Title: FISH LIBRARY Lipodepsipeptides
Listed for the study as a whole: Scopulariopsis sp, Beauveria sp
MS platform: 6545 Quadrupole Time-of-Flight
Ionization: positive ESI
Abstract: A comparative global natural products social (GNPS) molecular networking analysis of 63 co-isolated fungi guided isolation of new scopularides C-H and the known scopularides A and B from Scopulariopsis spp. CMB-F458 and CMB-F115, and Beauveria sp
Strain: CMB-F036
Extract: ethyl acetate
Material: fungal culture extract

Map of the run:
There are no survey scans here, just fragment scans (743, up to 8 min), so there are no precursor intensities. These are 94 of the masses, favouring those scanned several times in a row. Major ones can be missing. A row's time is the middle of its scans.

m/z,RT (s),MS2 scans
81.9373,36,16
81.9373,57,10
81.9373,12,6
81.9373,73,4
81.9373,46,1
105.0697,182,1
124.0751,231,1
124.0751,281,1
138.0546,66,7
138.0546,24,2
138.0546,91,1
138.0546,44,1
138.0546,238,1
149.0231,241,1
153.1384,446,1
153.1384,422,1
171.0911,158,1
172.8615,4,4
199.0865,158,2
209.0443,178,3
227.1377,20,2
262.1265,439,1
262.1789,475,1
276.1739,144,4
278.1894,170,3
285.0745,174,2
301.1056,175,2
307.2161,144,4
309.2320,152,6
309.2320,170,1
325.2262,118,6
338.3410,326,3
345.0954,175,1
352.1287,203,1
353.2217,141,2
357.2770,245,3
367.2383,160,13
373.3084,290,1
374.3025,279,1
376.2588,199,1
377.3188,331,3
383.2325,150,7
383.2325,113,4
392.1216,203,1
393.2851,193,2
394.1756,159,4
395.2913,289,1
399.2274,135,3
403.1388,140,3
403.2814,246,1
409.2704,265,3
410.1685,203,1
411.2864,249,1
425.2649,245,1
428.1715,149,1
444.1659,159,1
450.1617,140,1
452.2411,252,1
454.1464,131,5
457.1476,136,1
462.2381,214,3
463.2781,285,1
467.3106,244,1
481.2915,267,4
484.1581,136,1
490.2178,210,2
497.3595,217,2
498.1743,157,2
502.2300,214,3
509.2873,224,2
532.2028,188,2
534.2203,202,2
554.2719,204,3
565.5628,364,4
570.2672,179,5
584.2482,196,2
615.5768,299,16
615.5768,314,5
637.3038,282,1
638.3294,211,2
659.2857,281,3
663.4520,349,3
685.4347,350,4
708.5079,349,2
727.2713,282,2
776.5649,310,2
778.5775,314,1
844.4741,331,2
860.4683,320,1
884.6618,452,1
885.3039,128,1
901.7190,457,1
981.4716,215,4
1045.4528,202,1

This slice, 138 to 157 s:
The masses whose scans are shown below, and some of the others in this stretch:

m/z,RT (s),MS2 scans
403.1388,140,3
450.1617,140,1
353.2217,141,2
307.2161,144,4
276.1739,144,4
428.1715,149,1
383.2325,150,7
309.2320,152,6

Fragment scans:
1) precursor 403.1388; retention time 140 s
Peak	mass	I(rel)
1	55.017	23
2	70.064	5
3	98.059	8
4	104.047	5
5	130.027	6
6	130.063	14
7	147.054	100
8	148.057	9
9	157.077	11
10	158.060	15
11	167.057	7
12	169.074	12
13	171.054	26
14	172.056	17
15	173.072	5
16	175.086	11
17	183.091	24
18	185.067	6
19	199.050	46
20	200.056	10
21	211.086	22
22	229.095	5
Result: Ion C22H19N4O4+, likely [M+H]+ of C22H18N4O4; structure open.
Peaks:
  229.095 C13H13N2O2+
  211.086 C13H11N2O+
  199.050 C11H7N2O2+
  185.067 C6H9N4O3+
  183.091 C12H11N2+
  175.086 C10H11N2O+
  173.072 C10H9N2O+
  171.054 C10H7N2O+
  169.074 C11H9N2+
  167.057 C6H7N4O2+
  158.060 C10H8NO+
  147.054 C8H7N2O+
  130.063 C9H8N+
  98.059 C5H8NO+
  70.064 C4H8N+
  55.017 C3H3O+
Possible structures for C22H18N4O4 [M+H]+ (probability):
  chaetominine, CC1C(=O)N2c3ccccc3C3(O)CC(n4cnc5ccccc5c4=O)C(=O)N1C23 (0.23)
  Tryptoquivaline F, CC1NC2N(C1=O)c1ccccc1C21CC(n2cnc3ccccc3c2=O)C(=O)O1 (0.11)
  none of these (0.66)

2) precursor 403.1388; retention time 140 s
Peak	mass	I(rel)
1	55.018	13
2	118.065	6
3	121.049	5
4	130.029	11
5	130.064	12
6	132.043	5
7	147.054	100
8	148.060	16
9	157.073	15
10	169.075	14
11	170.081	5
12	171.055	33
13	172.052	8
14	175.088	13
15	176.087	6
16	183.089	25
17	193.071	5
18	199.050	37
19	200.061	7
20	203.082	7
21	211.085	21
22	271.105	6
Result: Ion C22H19N4O4+, likely [M+H]+ of C22H18N4O4; structure open.
Peaks:
  271.105 C15H15N2O3+
  211.085 C13H11N2O+
  203.082 C11H11N2O2+
  199.050 C11H7N2O2+
  193.071 C8H9N4O2+
  175.088 C10H11N2O+
  171.055 C10H7N2O+
  169.075 C11H9N2+
  147.054 C8H7N2O+
  130.064 C9H8N+
  118.065 C8H8N+
  55.018 C3H3O+
Possible structures for C22H18N4O4 [M+H]+ (probability):
  chaetominine, CC1C(=O)N2c3ccccc3C3(O)CC(n4cnc5ccccc5c4=O)C(=O)N1C23 (0.23)
  Tryptoquivaline F, CC1NC2N(C1=O)c1ccccc1C21CC(n2cnc3ccccc3c2=O)C(=O)O1 (0.11)
  none of these (0.66)

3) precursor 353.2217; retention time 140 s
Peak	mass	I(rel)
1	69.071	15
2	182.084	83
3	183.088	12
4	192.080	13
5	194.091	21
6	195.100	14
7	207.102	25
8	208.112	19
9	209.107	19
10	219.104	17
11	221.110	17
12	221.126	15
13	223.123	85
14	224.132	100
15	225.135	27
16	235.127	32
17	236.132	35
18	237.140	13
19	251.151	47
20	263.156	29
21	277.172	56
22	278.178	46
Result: Ion formula probably C22H29N2O2+.
Peaks:
  277.172 C19H21N2+
  263.156 C18H19N2+
  251.151 C17H19N2+
  237.140 C16H17N2+
  223.123 C15H15N2+
  221.126 C12H17N2O2+
  209.107 C14H13N2+
  208.112 C15H14N+
  192.080 C14H10N+
  69.071 C5H9+

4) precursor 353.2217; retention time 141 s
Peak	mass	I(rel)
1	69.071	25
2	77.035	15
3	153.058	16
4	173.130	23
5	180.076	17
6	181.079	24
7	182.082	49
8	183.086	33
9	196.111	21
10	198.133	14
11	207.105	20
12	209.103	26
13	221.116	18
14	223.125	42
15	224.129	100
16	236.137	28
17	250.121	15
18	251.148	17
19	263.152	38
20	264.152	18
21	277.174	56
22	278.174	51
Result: Ion formula probably C22H29N2O2+.
Peaks:
  263.152 C18H19N2+
  250.121 C17H16NO+
  196.111 C14H14N+
  173.130 C13H17+
  69.071 C5H9+

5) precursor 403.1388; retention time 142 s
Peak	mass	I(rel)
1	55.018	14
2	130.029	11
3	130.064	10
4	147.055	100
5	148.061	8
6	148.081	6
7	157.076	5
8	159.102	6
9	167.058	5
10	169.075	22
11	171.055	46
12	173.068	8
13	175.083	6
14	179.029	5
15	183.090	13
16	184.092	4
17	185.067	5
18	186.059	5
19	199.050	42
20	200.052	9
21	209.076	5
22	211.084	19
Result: Ion C22H19N4O4+, likely [M+H]+ of C22H18N4O4; structure open.
Peaks:
  199.050 C11H7N2O2+
  185.067 C6H9N4O3+
  183.090 C12H11N2+
  171.055 C10H7N2O+
  169.075 C11H9N2+
  167.058 C11H7N2+
  157.076 C10H9N2+
  147.055 C8H7N2O+
  130.064 C9H8N+
  55.018 C3H3O+
Possible structures for C22H18N4O4 [M+H]+ (probability):
  chaetominine, CC1C(=O)N2c3ccccc3C3(O)CC(n4cnc5ccccc5c4=O)C(=O)N1C23 (0.23)
  Tryptoquivaline F, CC1NC2N(C1=O)c1ccccc1C21CC(n2cnc3ccccc3c2=O)C(=O)O1 (0.11)
  none of these (0.66)

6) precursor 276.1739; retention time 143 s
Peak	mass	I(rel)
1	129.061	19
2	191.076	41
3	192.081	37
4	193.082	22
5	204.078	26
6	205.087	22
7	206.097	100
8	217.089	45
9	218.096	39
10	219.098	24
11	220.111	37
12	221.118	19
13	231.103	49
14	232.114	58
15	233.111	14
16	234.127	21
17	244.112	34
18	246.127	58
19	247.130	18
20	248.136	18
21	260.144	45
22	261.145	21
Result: Ion C20H22N+, likely [M+H]+ of C20H21N; structure open. A better scan would help confirm this.
Peaks:
  260.144 C19H18N+
  246.127 C18H16N+
  234.127 C17H16N+
  232.114 C17H14N+
  220.111 C16H14N+
  218.096 C16H12N+
  206.097 C15H12N+
  204.078 C15H10N+
  192.081 C14H10N+

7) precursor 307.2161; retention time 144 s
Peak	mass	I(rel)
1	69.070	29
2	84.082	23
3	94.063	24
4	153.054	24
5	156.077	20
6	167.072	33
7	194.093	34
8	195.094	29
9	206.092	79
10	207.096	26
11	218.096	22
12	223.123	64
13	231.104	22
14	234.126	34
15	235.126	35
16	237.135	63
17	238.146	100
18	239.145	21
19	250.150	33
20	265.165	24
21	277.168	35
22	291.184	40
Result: Ion formula probably C21H27N2+.
Peaks:
  291.184 C20H23N2+
  277.168 C19H21N2+
  237.135 C16H17N2+
  234.126 C17H16N+
  223.123 C15H15N2+
  94.063 C6H8N+
  84.082 C5H10N+
  69.070 C5H9+

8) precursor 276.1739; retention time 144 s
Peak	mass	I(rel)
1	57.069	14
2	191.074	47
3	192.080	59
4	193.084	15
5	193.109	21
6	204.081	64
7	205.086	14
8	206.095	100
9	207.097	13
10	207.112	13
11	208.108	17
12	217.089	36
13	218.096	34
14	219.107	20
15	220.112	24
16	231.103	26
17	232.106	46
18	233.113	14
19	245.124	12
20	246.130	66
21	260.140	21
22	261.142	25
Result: Ion C20H22N+, likely [M+H]+ of C20H21N; structure open.
Peaks:
  260.140 C19H18N+
  246.130 C18H16N+
  220.112 C16H14N+
  218.096 C16H12N+
  206.095 C15H12N+
  204.081 C15H10N+
  192.080 C14H10N+
  57.069 C4H9+

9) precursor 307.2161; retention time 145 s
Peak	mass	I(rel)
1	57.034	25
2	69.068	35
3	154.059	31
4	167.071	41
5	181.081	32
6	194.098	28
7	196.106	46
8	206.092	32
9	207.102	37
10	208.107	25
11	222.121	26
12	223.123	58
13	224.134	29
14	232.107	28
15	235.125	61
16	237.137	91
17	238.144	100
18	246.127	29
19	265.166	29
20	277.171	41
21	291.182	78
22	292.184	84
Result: Ion formula probably C21H27N2+.

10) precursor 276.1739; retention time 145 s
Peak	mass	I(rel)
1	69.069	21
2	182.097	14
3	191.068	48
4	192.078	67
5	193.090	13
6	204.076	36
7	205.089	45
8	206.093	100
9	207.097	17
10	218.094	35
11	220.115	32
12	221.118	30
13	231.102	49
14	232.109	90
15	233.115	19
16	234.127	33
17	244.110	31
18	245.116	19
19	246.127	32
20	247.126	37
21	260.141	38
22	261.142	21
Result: Ion C20H22N+, likely [M+H]+ of C20H21N; structure open. A better scan would help confirm this.
Peaks:
  260.141 C19H18N+
  246.127 C18H16N+
  234.127 C17H16N+
  232.109 C17H14N+
  218.094 C16H12N+
  206.093 C15H12N+
  192.078 C14H10N+
  182.097 C13H12N+
  69.069 C5H9+

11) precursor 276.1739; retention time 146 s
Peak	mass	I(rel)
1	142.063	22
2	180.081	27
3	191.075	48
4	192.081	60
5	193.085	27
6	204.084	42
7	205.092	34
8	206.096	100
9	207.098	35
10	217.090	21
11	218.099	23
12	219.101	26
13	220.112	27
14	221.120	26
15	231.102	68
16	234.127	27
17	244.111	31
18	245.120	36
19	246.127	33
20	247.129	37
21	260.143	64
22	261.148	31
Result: Ion C20H22N+, likely [M+H]+ of C20H21N; structure open.
Peaks:
  260.143 C19H18N+
  246.127 C18H16N+
  234.127 C17H16N+
  220.112 C16H14N+
  206.096 C15H12N+
  192.081 C14H10N+
  180.081 C13H10N+
  142.063 C10H8N+

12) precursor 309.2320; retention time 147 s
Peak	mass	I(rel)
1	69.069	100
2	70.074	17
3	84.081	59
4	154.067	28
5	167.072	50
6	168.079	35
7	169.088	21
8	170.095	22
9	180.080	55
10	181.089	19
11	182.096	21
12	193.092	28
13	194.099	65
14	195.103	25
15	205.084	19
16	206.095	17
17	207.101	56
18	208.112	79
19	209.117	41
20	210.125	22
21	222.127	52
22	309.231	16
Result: Ion formula C21H29N2+; adduct and structure open.
Peaks:
  309.231 precursor
  222.127 C16H16N+
  210.125 C15H16N+
  208.112 C15H14N+
  182.096 C13H12N+
  180.080 C13H10N+
  170.095 C12H12N+
  168.079 C12H10N+
  84.081 C5H10N+
  69.069 C5H9+
Possible structures for C21H28N2 [M+H]+ (probability):
  9-Deacetoxyfumigaclavine C, C=CC(C)(C)c1[nH]c2cccc3c2c1CC1C3CC(C)CN1C (0.20)
  C=CC(C)(C)c1[nH]c2cccc3c2c1CC1NCC(C)C(C)C31 (0.05)
  none of these (0.75)

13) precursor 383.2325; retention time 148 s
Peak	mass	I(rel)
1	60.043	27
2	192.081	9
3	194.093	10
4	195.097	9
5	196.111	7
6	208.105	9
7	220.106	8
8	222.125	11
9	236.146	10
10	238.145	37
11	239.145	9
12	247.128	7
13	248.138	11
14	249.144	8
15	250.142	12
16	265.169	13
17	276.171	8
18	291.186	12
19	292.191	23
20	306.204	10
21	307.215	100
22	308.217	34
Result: Ion C23H31N2O3+, likely [M+H]+ of C23H30N2O3; structure open.
Peaks:
  307.215 C21H27N2+
  306.204 C18H28NO3+
  292.191 C17H26NO3+
  291.186 C20H23N2+
  265.169 C18H21N2+
  250.142 C14H20NO3+
  239.145 C17H19O+
  238.145 C13H20NO3+
  222.125 C16H16N+
  196.111 C14H14N+
  192.081 C14H10N+
  60.043 C2H6NO+

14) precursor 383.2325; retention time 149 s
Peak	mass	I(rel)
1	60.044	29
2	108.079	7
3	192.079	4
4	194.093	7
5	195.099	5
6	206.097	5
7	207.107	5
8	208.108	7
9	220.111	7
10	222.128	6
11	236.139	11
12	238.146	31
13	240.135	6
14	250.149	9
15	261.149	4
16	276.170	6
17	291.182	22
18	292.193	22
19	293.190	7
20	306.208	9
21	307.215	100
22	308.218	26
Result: Ion C23H31N2O3+, likely [M+H]+ of C23H30N2O3; structure open. Likely class: Ergoline and derivatives.
Peaks:
  307.215 C21H27N2+
  293.190 C21H25O+
  261.149 C16H21O3+
  222.128 C16H16N+
  220.111 C16H14N+
  206.097 C15H12N+
  195.099 C11H15O3+
  192.079 C14H10N+
  108.079 C7H10N+
  60.044 C2H6NO+

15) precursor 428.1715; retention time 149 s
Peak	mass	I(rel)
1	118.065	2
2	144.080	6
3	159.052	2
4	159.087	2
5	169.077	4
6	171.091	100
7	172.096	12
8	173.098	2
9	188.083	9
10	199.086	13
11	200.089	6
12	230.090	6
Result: Ion C24H22N5O3+, likely [M+H]+ of C24H21N5O3; structure open. Likely class: Diazanaphthalenes.
Peaks:
  230.090 C12H12N3O2+
  199.086 C12H11N2O+
  171.091 C11H11N2+
  169.077 C11H9N2+
  144.080 C10H10N+

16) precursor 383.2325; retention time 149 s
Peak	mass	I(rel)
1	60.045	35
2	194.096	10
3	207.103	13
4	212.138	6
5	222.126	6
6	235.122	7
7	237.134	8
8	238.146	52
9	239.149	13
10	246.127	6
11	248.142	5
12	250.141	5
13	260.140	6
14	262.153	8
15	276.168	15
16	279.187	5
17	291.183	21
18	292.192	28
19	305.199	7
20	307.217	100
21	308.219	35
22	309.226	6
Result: Ion C23H31N2O3+, likely [M+H]+ of C23H30N2O3; structure open.
Peaks:
  307.217 C21H27N2+
  305.199 C21H25N2+
  292.192 C17H26NO3+
  291.183 C20H23N2+
  279.187 C19H23N2+
  250.141 C14H20NO3+
  248.142 C18H18N+
  235.122 C16H15N2+
  222.126 C16H16N+
  194.096 C14H12N+
  60.045 C2H6NO+

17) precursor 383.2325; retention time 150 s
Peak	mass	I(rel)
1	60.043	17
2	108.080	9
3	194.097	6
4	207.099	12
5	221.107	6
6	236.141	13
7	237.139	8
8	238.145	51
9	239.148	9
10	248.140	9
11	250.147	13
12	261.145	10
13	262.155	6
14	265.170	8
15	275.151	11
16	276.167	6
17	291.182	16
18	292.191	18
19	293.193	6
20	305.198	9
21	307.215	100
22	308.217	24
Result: Ion C23H31N2O3+, likely [M+H]+ of C23H30N2O3; structure open.
Peaks:
  307.215 C21H27N2+
  305.198 C21H25N2+
  292.191 C17H26NO3+
  291.182 C20H23N2+
  265.170 C18H21N2+
  261.145 C16H21O3+
  238.145 C13H20NO3+
  237.139 C16H17N2+
  236.141 C17H18N+
  221.107 C15H13N2+
  207.099 C12H15O3+
  194.097 C14H12N+
  108.080 C7H10N+
  60.043 C2H6NO+

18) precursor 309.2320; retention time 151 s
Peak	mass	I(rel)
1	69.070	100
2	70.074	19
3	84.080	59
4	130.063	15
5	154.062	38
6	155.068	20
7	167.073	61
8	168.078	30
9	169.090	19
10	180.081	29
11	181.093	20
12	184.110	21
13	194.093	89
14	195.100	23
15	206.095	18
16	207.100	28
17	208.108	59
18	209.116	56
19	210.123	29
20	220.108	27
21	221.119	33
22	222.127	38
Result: Ion formula C21H29N2+; adduct and structure open. A better scan would help confirm this. Some main peaks are unassigned, so the spectrum may be mixed.

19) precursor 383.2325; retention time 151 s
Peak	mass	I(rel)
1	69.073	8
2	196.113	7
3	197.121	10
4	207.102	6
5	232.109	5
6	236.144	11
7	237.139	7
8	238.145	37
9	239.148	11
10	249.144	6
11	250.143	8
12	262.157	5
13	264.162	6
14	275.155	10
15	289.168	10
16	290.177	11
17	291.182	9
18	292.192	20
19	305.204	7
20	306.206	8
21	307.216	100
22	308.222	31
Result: Ion C23H31N2O3+, likely [M+H]+ of C23H30N2O3; structure open. A better scan would help confirm this.
Peaks:
  307.216 C21H27N2+
  306.206 C18H28NO3+
  305.204 C21H25N2+
  292.192 C17H26NO3+
  289.168 C20H21N2+
  262.157 C19H20N+
  250.143 C14H20NO3+
  237.139 C16H17N2+
  236.144 C17H18N+
  207.102 C12H15O3+
  196.113 C14H14N+

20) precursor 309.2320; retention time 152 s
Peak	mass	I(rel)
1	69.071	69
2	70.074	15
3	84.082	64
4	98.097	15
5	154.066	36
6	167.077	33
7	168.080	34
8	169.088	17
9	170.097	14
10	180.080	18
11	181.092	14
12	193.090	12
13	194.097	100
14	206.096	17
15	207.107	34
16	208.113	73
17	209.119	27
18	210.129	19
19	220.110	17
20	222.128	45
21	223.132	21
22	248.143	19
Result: Ion C21H29N2+, likely [M+H]+ of C21H28N2; structure open.
Peaks:
  222.128 C16H16N+
  210.129 C15H16N+
  208.113 C15H14N+
  194.097 C14H12N+
  180.080 C13H10N+
  170.097 C12H12N+
  168.080 C12H10N+
  154.066 C11H8N+
  98.097 C6H12N+
  84.082 C5H10N+
  69.071 C5H9+
Possible structures for C21H28N2 [M+H]+ (probability):
  9-Deacetoxyfumigaclavine C, C=CC(C)(C)c1[nH]c2cccc3c2c1CC1C3CC(C)CN1C (0.25)
  C=CC(C)(C)c1[nH]c2cccc3c2c1CC1NCC(C)C(C)C31 (0.06)
  none of these (0.69)

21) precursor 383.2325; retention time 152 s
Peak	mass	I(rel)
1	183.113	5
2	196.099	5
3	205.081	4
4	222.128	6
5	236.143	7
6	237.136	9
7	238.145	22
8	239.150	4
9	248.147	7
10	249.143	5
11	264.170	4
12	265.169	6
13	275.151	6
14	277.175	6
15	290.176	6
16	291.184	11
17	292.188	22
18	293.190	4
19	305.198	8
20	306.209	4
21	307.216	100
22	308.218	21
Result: Ion C23H31N2O3+, likely [M+H]+ of C23H30N2O3; structure open. A better scan would help confirm this.
Peaks:
  307.216 C21H27N2+
  305.198 C21H25N2+
  292.188 C17H26NO3+
  291.184 C20H23N2+
  290.176 C17H24NO3+
  265.169 C18H21N2+
  237.136 C16H17N2+
  236.143 C17H18N+
  222.128 C16H16N+
  183.113 C9H15N2O2+

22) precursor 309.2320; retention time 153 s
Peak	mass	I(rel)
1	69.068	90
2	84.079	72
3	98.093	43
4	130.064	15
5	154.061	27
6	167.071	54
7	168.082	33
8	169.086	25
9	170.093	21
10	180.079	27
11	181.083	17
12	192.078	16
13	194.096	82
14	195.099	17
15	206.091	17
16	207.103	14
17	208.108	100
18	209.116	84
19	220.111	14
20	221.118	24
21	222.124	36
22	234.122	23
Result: Ion formula C21H29N2+; adduct and structure open. A better scan would help confirm this. Some main peaks are unassigned, so the spectrum may be mixed.

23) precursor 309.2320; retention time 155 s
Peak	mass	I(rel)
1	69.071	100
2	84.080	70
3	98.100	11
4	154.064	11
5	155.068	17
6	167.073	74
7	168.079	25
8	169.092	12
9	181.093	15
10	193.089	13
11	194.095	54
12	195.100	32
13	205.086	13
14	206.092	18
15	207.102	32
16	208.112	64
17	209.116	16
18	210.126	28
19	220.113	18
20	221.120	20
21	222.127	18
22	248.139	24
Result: Ion formula C21H29N2+; adduct and structure open.
Peaks:
  222.127 C16H16N+
  210.126 C15H16N+
  208.112 C15H14N+
  194.095 C14H12N+
  154.064 C11H8N+
  84.080 C5H10N+
  69.071 C5H9+
Possible structures for C21H28N2 [M+H]+ (probability):
  9-Deacetoxyfumigaclavine C, C=CC(C)(C)c1[nH]c2cccc3c2c1CC1C3CC(C)CN1C (0.20)
  C=CC(C)(C)c1[nH]c2cccc3c2c1CC1NCC(C)C(C)C31 (0.05)
  none of these (0.75)

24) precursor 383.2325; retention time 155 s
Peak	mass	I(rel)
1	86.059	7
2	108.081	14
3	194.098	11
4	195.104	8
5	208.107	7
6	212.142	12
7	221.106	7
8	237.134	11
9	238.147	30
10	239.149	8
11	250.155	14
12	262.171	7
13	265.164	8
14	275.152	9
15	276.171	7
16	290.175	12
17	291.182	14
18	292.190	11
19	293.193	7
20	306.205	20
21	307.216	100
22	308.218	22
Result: Ion C23H31N2O3+, likely [M+H]+ of C23H30N2O3; structure open.
Peaks:
  307.216 C21H27N2+
  306.205 C18H28NO3+
  292.190 C17H26NO3+
  290.175 C17H24NO3+
  221.106 C15H13N2+
  212.142 C15H18N+
  108.081 C7H10N+
  86.059 C4H8NO+

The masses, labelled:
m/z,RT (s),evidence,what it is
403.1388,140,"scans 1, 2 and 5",probably C22H18N4O4 [M+H]+
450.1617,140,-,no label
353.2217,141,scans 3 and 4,tentatively C22H29N2O2+
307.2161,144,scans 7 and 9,tentatively C21H27N2+
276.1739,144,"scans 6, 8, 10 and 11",probably C20H21N [M+H]+
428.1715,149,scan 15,probably C24H21N5O3 [M+H]+
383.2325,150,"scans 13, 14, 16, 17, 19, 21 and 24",probably C23H30N2O3 [M+H]+
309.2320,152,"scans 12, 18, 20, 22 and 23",probably C21H28N2 [M+H]+